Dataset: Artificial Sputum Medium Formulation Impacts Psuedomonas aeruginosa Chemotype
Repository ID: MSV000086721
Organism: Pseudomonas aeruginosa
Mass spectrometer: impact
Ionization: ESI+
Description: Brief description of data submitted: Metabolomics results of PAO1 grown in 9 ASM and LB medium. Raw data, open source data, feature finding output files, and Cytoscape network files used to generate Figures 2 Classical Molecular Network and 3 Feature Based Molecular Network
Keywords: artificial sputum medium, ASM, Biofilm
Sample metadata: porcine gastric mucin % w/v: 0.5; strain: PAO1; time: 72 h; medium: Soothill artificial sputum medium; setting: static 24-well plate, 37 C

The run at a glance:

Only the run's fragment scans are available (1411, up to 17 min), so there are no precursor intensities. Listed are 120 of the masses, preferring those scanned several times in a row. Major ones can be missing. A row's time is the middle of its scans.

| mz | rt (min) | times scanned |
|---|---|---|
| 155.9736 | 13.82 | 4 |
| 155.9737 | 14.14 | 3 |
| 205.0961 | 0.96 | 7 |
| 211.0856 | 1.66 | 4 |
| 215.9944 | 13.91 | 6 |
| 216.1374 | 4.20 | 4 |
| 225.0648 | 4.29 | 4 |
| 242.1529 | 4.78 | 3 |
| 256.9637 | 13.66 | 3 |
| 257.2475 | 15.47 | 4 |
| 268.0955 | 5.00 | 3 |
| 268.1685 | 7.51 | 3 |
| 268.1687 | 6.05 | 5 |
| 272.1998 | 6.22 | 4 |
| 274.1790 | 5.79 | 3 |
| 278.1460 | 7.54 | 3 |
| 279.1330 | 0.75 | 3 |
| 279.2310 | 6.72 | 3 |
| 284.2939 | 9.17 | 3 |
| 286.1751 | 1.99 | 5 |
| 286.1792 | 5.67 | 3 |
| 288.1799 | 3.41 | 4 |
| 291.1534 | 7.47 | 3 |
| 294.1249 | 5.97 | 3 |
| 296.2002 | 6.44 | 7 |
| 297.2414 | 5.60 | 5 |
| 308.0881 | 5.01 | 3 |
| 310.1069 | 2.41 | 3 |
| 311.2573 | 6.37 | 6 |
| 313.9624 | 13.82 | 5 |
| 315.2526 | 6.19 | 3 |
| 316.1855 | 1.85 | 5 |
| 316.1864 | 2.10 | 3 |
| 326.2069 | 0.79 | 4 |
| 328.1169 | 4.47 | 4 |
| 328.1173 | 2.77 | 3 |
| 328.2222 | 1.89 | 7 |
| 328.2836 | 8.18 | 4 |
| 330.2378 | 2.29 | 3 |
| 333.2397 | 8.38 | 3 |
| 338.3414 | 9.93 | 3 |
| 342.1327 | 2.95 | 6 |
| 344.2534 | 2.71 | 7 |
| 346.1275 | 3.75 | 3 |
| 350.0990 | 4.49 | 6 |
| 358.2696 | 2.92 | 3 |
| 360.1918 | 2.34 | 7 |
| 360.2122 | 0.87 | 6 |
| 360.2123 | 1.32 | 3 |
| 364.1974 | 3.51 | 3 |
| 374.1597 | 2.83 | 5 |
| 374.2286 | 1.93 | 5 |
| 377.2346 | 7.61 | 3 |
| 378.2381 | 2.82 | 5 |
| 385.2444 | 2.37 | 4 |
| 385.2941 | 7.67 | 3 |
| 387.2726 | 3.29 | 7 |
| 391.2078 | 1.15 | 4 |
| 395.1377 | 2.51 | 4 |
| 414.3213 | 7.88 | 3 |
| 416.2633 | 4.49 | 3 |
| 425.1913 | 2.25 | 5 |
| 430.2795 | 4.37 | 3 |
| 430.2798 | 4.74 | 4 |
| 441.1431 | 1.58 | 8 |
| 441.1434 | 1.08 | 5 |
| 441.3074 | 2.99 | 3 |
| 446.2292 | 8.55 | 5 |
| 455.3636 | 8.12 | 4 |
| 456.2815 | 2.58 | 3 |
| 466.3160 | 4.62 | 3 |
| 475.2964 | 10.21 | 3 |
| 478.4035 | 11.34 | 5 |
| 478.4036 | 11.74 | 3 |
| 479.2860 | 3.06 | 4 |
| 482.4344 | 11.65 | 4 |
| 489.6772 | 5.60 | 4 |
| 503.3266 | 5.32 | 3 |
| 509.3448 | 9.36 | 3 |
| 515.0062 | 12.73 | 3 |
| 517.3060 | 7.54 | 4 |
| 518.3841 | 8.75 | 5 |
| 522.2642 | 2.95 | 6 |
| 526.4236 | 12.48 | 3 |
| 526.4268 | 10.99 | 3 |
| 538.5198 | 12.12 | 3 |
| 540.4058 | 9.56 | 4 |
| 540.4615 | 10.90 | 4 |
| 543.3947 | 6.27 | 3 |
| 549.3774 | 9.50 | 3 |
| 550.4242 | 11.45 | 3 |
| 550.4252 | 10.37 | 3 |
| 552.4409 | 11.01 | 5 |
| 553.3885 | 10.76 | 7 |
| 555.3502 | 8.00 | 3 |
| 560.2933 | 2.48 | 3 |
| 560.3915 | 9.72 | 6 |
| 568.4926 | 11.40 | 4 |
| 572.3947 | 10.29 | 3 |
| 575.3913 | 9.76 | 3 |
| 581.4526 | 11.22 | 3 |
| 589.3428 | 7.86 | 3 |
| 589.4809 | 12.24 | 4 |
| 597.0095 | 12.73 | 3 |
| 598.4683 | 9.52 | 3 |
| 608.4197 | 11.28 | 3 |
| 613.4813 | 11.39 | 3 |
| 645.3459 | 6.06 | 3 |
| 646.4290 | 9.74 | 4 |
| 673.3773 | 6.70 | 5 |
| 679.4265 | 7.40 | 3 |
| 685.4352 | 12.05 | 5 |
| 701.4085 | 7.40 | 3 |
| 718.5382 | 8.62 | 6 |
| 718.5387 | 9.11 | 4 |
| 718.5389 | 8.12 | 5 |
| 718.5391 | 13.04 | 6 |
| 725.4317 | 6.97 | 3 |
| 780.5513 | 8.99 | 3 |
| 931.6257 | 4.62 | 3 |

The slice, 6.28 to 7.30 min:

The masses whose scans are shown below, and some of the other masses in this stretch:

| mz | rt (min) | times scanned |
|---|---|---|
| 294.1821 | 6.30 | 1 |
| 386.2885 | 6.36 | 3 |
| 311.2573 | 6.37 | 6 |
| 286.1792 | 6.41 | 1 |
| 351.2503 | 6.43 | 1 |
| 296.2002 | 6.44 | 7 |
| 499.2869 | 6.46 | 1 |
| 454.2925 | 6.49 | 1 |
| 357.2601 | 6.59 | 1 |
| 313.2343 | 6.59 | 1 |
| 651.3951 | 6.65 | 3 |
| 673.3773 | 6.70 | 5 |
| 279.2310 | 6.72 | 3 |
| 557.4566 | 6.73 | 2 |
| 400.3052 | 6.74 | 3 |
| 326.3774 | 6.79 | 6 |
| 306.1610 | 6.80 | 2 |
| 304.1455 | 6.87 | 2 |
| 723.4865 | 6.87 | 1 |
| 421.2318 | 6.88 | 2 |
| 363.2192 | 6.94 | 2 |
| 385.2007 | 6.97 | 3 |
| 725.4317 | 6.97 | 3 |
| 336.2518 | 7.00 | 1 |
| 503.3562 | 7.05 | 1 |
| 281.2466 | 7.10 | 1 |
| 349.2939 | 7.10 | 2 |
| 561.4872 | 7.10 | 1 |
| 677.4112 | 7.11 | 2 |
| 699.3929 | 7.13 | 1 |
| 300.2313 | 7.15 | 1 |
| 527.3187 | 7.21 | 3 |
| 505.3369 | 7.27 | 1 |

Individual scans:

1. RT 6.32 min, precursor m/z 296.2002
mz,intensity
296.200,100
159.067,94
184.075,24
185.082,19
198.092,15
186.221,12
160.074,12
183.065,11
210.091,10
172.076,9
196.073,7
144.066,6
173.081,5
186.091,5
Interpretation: Ion formula C20H26NO+; adduct and structure open. Likely class: Quinolines and derivatives.
Assigned peaks:
  296.200 = C20H26NO+ precursor
  210.091 = C14H12NO+ loss of C6H14
  198.092 = C13H12NO+ loss of C7H14
  186.091 = C12H12NO+
  185.082 = C12H11NO+•
  184.075 = C12H10NO+
  172.076 = C11H10NO+
  159.067 = C10H9NO+•

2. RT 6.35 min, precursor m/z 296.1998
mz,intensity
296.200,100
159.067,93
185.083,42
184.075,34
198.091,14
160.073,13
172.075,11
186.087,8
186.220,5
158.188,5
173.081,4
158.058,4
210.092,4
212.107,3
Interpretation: Formula only (level 4): ion C20H26NO+; adduct uncertain.
Assigned peaks:
  296.200 = C20H26NO+ precursor
  210.092 = C14H12NO+ loss of C6H14
  198.091 = C13H12NO+ loss of C7H14
  185.083 = C12H11NO+•
  184.075 = C12H10NO+
  172.075 = C11H10NO+
  159.067 = C10H9NO+•
  158.058 = C10H8NO+

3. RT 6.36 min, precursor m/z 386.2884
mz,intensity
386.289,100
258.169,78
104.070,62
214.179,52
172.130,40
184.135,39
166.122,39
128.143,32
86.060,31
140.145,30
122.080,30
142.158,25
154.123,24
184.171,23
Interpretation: Best ion formula, uncertain: C21H40NO5+.
Candidates, with the chance of each:
  Carboprost, CCCCCC(C)(O)C=CC1C(O)CC(O)C1CC=CCCCC(=O)O as [M+NH4]+ 0.07
  O=C(O)CCCCCCCCCCCCCCCC(=O)NCCCC(=O)O as [M+H]+ (in silico) 0.05
  other 0.88
Assigned peaks:
  386.289 = C21H40NO5+ precursor
  258.169 = C13H24NO4+
  214.179 = C12H24NO2+
  166.122 = C10H16NO+
  154.123 = C9H16NO+
  142.158 = C9H20N+
  128.143 = C8H18N+
  122.080 = C4H12NO3+
  104.070 = C4H10NO2+
  86.060 = C4H8NO+

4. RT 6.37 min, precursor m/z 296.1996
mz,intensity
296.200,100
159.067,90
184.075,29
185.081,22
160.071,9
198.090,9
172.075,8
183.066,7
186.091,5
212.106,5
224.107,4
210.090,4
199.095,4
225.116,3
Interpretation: Formula candidates: C20H26NO+ 0.85. If right, neutral C20H25NO, [M+H]+. If C20H26NO+: fragment formulas: 224.107 C15H14NO+, 212.106 C14H14NO+, 210.090 C14H12NO+, 198.090 C13H12NO+, 186.091 C12H12NO+, 184.075 C12H10NO+, 172.075 C11H10NO+.

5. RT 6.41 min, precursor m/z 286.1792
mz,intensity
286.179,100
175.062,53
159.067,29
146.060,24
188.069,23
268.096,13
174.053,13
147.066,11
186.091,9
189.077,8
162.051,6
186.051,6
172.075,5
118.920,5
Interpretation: [M+H]+ of C18H23NO2; best candidate, uncertain: 1-hydroxy-2-(non-1-en-1-yl)quinolin-4-one, CCCCCCCC=Cc1cc(=O)c2ccccc2n1O. Likely class: Quinolines and derivatives.
Candidates for C18H23NO2 [M+H]+, with the chance of each:
  1-hydroxy-2-(non-1-en-1-yl)quinolin-4-one, CCCCCCCC=Cc1cc(=O)c2ccccc2n1O 0.56
  CCCCCC=CCc1c(C)c(O)c2ccccc2[n+]1[O-] 0.13
  other 0.31
Assigned peaks:
  286.179 = C18H24NO2+ precursor
  189.077 = C11H11NO2+•
  188.069 = C11H10NO2+ loss of C7H14
  186.091 = C12H12NO+
  175.062 = C10H9NO2+•
  172.075 = C11H10NO+
  159.067 = C10H9NO+•
  146.060 = C9H8NO+

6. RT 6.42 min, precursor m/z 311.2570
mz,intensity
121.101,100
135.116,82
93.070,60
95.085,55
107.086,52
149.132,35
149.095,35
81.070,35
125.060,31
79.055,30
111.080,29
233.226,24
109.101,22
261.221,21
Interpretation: Ion formula C19H35O3+; adduct and structure open.
Assigned peaks:
  261.221 = C18H29O+
  233.226 = C17H29+ loss of C2H6O3
  149.132 = C11H17+
  149.095 = C10H13O+
  135.116 = C10H15+
  125.060 = C7H9O2+
  121.101 = C9H13+
  111.080 = C7H11O+
  109.101 = C8H13+
  107.086 = C8H11+
  95.085 = C7H11+
  93.070 = C7H9+
  81.070 = C6H9+
  79.055 = C6H7+

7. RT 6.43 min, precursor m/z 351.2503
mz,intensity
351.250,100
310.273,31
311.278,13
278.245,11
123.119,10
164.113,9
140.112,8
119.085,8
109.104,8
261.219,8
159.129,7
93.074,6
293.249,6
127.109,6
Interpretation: Fragments with one fitting formula: 119.085 C9H11+.

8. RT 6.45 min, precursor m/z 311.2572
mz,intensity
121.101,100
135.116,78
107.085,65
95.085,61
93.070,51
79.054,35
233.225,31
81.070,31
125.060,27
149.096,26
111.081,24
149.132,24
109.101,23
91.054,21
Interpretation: Ion formula C19H35O3+; adduct and structure open.
Assigned peaks:
  233.225 = C17H29+ loss of C2H6O3
  149.132 = C11H17+
  149.096 = C10H13O+
  135.116 = C10H15+
  125.060 = C7H9O2+
  121.101 = C9H13+
  111.081 = C7H11O+
  109.101 = C8H13+
  107.085 = C8H11+
  95.085 = C7H11+
  93.070 = C7H9+
  91.054 = C7H7+
  81.070 = C6H9+
  79.054 = C6H7+

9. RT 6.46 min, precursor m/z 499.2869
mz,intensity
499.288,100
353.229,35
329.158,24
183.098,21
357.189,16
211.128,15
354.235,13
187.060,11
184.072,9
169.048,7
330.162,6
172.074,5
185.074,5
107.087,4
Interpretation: Tentatively CCCCCCCC(CC(=O)O)OC(=O)CC(CCCCC)OC1OC(C)C(O)C(O)C1O or a related isomer (C24H44O9, [M+Na]+). Likely class: Fatty Acyls.
Candidates for C24H44O9 [M+Na]+, with the chance of each:
  CCCCCCCC(CC(=O)O)OC(=O)CC(CCCCC)OC1OC(C)C(O)C(O)C1O 0.14
  CCCCCCCC(CC(=O)OC(CCCCC)CC(=O)O)OC1OC(C)C(O)C(O)C1O (in silico) 0.05
  other 0.81
Assigned peaks:
  499.288 = C24H44NaO9+ precursor
  353.229 = C18H34NaO5+
  211.128 = C10H20NaO3+
  187.060 = C8H11O5+
  183.098 = C8H16NaO3+

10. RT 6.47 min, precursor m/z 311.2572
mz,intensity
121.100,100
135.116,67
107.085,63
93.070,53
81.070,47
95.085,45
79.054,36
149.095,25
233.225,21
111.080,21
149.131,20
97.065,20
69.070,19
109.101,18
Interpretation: Ion formula C19H35O3+; adduct and structure open.
Assigned peaks:
  233.225 = C17H29+ loss of C2H6O3
  149.131 = C11H17+
  149.095 = C10H13O+
  135.116 = C10H15+
  121.100 = C9H13+
  111.080 = C7H11O+
  109.101 = C8H13+
  107.085 = C8H11+
  97.065 = C6H9O+
  95.085 = C7H11+
  93.070 = C7H9+
  81.070 = C6H9+
  79.054 = C6H7+
  69.070 = C5H9+

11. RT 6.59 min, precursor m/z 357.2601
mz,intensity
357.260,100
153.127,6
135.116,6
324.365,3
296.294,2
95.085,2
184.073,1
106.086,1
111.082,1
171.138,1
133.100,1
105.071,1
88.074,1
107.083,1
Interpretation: Best ion formula, uncertain: C20H37O5+. This scan alone may not settle the call.
Assigned peaks:
  357.260 = C20H37O5+ precursor
  171.138 = C10H19O2+
  153.127 = C10H17O+
  135.116 = C10H15+
  133.100 = C10H13+
  105.071 = C8H9+
  95.085 = C7H11+

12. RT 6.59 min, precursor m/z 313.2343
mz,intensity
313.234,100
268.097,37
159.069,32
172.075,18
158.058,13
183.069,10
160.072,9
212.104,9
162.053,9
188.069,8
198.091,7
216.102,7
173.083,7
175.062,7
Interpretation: No annotation.

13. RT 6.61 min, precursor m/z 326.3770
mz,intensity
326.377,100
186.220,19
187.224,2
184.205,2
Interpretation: [M]+ of C22H48N; probably Didecyl-dimethylammonium, CCCCCCCCCC[N+](C)(C)CCCCCCCCCC or a near isomer. Likely class: Organonitrogen compounds.
Assigned peaks:
  326.377 = C22H48N+ precursor
  186.220 = C12H28N+
  184.205 = C12H26N+

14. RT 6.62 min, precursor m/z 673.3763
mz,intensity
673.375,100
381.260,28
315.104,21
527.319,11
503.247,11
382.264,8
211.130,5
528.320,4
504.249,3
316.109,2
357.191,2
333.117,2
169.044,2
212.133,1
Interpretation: Tentatively Rha-Rha-C10-C10, CCCCCCCC(CC(=O)O)OC(=O)CC(CCCCCCC)OC1OC(C)C(O)C(O)C1OC1OC(C)C(O)C(O)C1O or a related isomer (C32H58O13, [M+Na]+). Likely class: Fatty Acyls.
Assigned peaks:
  673.375 = C32H58NaO13+ precursor
  357.191 = C18H29O7+
  333.117 = C14H21O9+
  211.130 = C10H20NaO3+

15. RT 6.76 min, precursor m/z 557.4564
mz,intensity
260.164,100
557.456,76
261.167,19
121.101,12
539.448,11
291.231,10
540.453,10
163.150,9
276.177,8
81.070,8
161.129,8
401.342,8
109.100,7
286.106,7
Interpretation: Best ion formula, uncertain: C36H61O4+. This scan alone may not settle the call. Some main peaks are unassigned, so the spectrum may be mixed.

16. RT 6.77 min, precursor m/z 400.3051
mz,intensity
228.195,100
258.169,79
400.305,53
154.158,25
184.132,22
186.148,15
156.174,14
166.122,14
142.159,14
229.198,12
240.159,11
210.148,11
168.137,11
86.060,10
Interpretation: Formula candidates: C22H42NO5+ 0.69. If C22H42NO5+: peaks explained: 258.169 C13H24NO4+, 240.159 C13H22NO3+, 228.195 C13H26NO2+, 210.148 C12H20NO2+, 186.148 C10H20NO2+, 184.132 C10H18NO2+, 168.137 C10H18NO+, 166.122 C10H16NO+, 156.174 C10H22N+, 154.158 C10H20N+, 142.159 C9H20N+, 86.060 C4H8NO+.

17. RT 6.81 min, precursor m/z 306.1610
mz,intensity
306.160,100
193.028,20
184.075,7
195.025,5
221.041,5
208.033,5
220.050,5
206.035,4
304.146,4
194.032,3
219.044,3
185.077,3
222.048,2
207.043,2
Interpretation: Formula candidates: C16H21FN3O2+ 0.87. If right, neutral C16H20FN3O2, [M+H]+. If C16H21FN3O2+: assigned product ions: 220.050 C10H7FN3O2+, 206.035 C9H5FN3O2+.

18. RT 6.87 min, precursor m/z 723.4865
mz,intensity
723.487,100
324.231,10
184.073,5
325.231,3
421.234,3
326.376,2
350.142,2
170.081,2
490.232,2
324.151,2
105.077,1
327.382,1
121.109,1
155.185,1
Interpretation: Unassigned.

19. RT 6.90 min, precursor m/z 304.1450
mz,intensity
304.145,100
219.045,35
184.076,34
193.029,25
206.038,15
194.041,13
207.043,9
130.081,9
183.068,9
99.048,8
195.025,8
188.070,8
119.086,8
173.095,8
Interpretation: Fragments with one fitting formula: 119.086 C9H11+.

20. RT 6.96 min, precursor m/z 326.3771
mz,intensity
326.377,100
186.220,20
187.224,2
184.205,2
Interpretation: [M]+ of C22H48N; probably Didecyl-dimethylammonium, CCCCCCCCCC[N+](C)(C)CCCCCCCCCC or a near isomer. Likely class: Organonitrogen compounds.
Assigned peaks:
  326.377 = C22H48N+ precursor
  186.220 = C12H28N+
  184.205 = C12H26N+

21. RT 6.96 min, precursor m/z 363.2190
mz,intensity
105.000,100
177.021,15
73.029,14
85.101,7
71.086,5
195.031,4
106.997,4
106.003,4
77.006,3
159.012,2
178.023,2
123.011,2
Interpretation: Formula candidates: C18H35O5S+ 0.25. Fragments with one fitting formula: 85.101 C6H13+, 73.029 C3H5O2+.

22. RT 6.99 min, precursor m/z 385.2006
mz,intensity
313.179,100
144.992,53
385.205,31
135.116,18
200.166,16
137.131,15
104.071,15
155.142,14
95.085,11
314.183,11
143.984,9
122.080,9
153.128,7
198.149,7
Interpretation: Best ion formula, uncertain: C18H34NaO5S+. This scan alone may not settle the call.
Assigned peaks:
  385.205 = C18H34NaO5S+ precursor
  313.179 = C15H30NaO3S+ loss of C3H4O2
  155.142 = C10H19O+
  153.128 = C10H17O+
  144.992 = C3H6NaO3S+
  137.131 = C10H17+
  135.116 = C10H15+
  95.085 = C7H11+

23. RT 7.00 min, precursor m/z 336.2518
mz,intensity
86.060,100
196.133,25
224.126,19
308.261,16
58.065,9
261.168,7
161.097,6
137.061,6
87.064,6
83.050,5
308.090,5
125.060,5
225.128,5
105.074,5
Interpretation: Ion C20H34NO3+, likely [M+H]+ of C20H33NO3; structure open. This scan alone may not settle the call.
Assigned peaks:
  224.126 = C12H18NO3+
  196.133 = C11H18NO2+
  125.060 = C7H9O2+
  86.060 = C4H8NO+
  58.065 = C3H8N+

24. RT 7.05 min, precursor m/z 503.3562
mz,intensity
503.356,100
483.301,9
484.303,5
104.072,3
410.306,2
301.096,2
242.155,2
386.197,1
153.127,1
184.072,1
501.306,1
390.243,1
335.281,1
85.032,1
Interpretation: Not annotated.

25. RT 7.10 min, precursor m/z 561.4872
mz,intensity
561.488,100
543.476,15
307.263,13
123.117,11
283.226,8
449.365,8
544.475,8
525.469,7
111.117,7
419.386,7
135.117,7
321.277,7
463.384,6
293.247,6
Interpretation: Best ion formula, uncertain: C36H65O4+.
Assigned peaks:
  561.488 = C36H65O4+ precursor
  543.476 = C36H63O3+ loss of H2O
  419.386 = C28H51O2+
  321.277 = C21H37O2+
  307.263 = C20H35O2+
  293.247 = C19H33O2+
  283.226 = C17H31O3+
  135.117 = C10H15+
  123.117 = C9H15+
  111.117 = C8H15+

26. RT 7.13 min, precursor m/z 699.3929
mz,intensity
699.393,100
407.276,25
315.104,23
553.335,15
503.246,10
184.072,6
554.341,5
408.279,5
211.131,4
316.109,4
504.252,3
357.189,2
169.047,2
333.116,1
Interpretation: Ion C34H60NaO13+, likely [M+Na]+ of C34H60O13; structure open. Likely class: Fatty Acyls.
Candidates for C34H60O13 [M+Na]+, with the chance of each:
  CCCCCCCC=CC(CC(=O)O)OC(=O)CC(CCCCCCC)OC1OC(C)C(O)C(O)C1OC1OC(C)C(O)C(O)C1O (in silico) 0.12
  other 0.88
Assigned peaks:
  699.393 = C34H60NaO13+ precursor
  315.104 = C12H20NaO8+
  169.047 = C6H10NaO4+

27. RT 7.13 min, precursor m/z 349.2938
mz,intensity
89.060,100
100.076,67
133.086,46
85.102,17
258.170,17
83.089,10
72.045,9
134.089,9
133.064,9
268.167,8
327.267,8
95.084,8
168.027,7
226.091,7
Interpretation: Ion C19H41O5+, likely [M+H]+ of C19H40O5; structure open. Likely class: Organooxygen compounds.
Assigned peaks:
  95.084 = C7H11+
  85.102 = C6H13+

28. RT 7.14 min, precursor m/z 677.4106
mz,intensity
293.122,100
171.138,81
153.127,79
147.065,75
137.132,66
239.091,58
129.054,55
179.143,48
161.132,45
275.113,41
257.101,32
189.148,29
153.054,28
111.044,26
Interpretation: Elutes with scan 26, and the two masses fit one molecule, C34H60O13, as [M+Na]+ there and [M+H]+ here. That would make the ion C34H61O13+.
Candidates for C34H60O13 [M+H]+, with the chance of each:
  CCCCCCCC=CC(CC(=O)O)OC(=O)CC(CCCCCCC)OC1OC(C)C(O)C(O)C1OC1OC(C)C(O)C(O)C1O (in silico) 0.10
  CCCCCC=CCCC(CC(=O)OC(CCCCCCC)CC(=O)O)OC1OC(C)C(O)C(O)C1OC1OC(C)C(O)C(O)C1O 0.03
  other 0.87
Assigned peaks:
  293.122 = C12H21O8+
  275.113 = C12H19O7+
  257.101 = C12H17O6+
  239.091 = C12H15O5+
  189.148 = C10H21O3+
  179.143 = C12H19O+
  171.138 = C10H19O2+
  161.132 = C12H17+
  153.127 = C10H17O+
  153.054 = C8H9O3+
  147.065 = C6H11O4+
  137.132 = C10H17+
  129.054 = C6H9O3+
  111.044 = C6H7O2+

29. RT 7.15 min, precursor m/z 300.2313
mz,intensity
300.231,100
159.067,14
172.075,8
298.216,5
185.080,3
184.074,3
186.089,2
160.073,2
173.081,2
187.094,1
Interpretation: Tentatively 2-Undecyl-4(1H)-quinolinone, CCCCCCCCCCCc1cc(=O)c2ccccc2[nH]1 or a related isomer (C20H29NO, [M+H]+). Likely class: Quinolines and derivatives.
Assigned peaks:
  300.231 = C20H30NO+ precursor
  186.089 = C12H12NO+
  172.075 = C11H10NO+
  159.067 = C10H9NO+•

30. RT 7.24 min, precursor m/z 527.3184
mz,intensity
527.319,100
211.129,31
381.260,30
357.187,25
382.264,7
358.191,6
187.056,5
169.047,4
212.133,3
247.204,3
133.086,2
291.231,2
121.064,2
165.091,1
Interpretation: [M+Na]+ of C26H48O9; probably Rha-C10-C10, CCCCCCCC(CC(=O)O)OC(=O)CC(CCCCCCC)OC1OC(C)C(O)C(O)C1O or a near isomer. Likely class: Fatty Acyls.
Assigned peaks:
  527.319 = C26H48NaO9+ precursor
  381.260 = C20H38NaO5+
  291.231 = C19H31O2+
  211.129 = C10H20NaO3+
  187.056 = C6H12NaO5+
  169.047 = C6H10NaO4+
  165.091 = C10H13O2+
  133.086 = C6H13O3+
  121.064 = C8H9O+

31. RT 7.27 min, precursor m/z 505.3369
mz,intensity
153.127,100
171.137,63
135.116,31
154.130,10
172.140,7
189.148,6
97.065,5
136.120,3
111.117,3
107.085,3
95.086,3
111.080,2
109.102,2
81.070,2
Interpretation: Appears at about the same time as scan 30, and together they fit one molecule, C26H48O9, as [M+Na]+ there and [M+H]+ here. [M+H]+ of Rha-C10-C10 (C26H48O9); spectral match. CCCCCCCC(CC(=O)O)OC(=O)CC(CCCCCCC)OC1OC(C)C(O)C(O)C1O Stereochemistry is not determined. (Lipids and lipid-like molecules > Fatty Acyls).
Assigned peaks:
  189.148 = C10H21O3+
  171.137 = C10H19O2+
  153.127 = C10H17O+
  135.116 = C10H15+
  111.117 = C8H15+
  111.080 = C7H11O+
  109.102 = C8H13+
  107.085 = C8H11+
  97.065 = C6H9O+
  95.086 = C7H11+
  81.070 = C6H9+

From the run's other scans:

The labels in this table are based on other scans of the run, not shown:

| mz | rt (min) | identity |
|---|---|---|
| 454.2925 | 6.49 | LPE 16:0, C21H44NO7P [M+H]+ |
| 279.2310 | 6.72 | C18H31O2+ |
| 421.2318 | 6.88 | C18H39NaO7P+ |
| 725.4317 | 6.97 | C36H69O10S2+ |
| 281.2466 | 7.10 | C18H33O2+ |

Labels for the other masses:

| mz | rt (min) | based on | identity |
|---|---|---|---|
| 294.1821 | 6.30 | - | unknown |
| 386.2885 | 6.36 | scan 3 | tentatively C21H40NO5+ |
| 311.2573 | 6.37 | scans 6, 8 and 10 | C19H35O3+ |
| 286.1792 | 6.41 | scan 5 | tentatively 1-hydroxy-2-(non-1-en-1-yl)quinolin-4-one, C18H23NO2 [M+H]+ |
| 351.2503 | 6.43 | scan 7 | unknown |
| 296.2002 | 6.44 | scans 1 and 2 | C20H26NO+ |
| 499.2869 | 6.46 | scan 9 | tentatively CCCCCCCC(CC(=O)O)OC(=O)CC(CCCCC)OC1OC(C)C(O)C(O)C1O or an isomer, C24H44O9 [M+Na]+ |
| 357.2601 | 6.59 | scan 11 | tentatively C20H37O5+ |
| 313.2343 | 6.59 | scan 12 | unknown |
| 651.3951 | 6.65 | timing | probably [M+H]+ of the molecule that gives 673.3773 (tentatively Rha-Rha-C10-C10 or an isomer) |
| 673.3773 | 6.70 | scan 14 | tentatively Rha-Rha-C10-C10 or an isomer, C32H58O13 [M+Na]+ |
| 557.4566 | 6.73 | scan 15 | tentatively C36H61O4+ (the spectrum may be mixed) |
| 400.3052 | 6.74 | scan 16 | unknown |
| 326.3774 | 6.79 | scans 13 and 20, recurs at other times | likely Didecyl-dimethylammonium or an isomer, C22H48N [M]+, usually a lab contaminant (perhaps background, or a peak's tail) |
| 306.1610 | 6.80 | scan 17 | unknown |
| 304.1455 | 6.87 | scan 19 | unknown |
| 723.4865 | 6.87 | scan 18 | unknown |
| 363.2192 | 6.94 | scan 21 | unknown |
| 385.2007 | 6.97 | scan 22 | tentatively C18H34NaO5S+ |
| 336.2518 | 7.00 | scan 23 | probably C20H33NO3 [M+H]+ |
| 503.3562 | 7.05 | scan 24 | unknown |
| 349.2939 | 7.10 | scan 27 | probably C19H40O5 [M+H]+ |
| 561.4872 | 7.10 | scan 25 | tentatively C36H65O4+ |
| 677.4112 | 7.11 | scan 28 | probably C34H60O13 [M+H]+ |
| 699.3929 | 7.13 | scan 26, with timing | probably [M+Na]+ of the molecule that gives 677.4112 (C34H60O13) |
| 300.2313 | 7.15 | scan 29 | tentatively 2-Undecyl-4(1H)-quinolinone or an isomer, C20H29NO [M+H]+ |
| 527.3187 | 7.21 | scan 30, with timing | probably [M+Na]+ of the molecule that gives 505.3369 (putatively Rha-C10-C10 or an isomer) |
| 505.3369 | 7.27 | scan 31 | putatively Rha-C10-C10 or an isomer, C26H48O9 [M+H]+ |

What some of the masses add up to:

- At 6.70 min, 2 masses probably come from one molecule, tentatively Rha-Rha-C10-C10 or an isomer (C32H58O13): 673.3773 [M+Na]+ and 651.3951 [M+H]+.
- At 7.11 min, 2 masses probably come from one molecule, C34H60O13: 677.4112 [M+H]+ and 699.3929 [M+Na]+.
- At 7.27 min, 2 masses probably come from one molecule, putatively Rha-C10-C10 or an isomer (C26H48O9): 505.3369 [M+H]+ and 527.3187 [M+Na]+.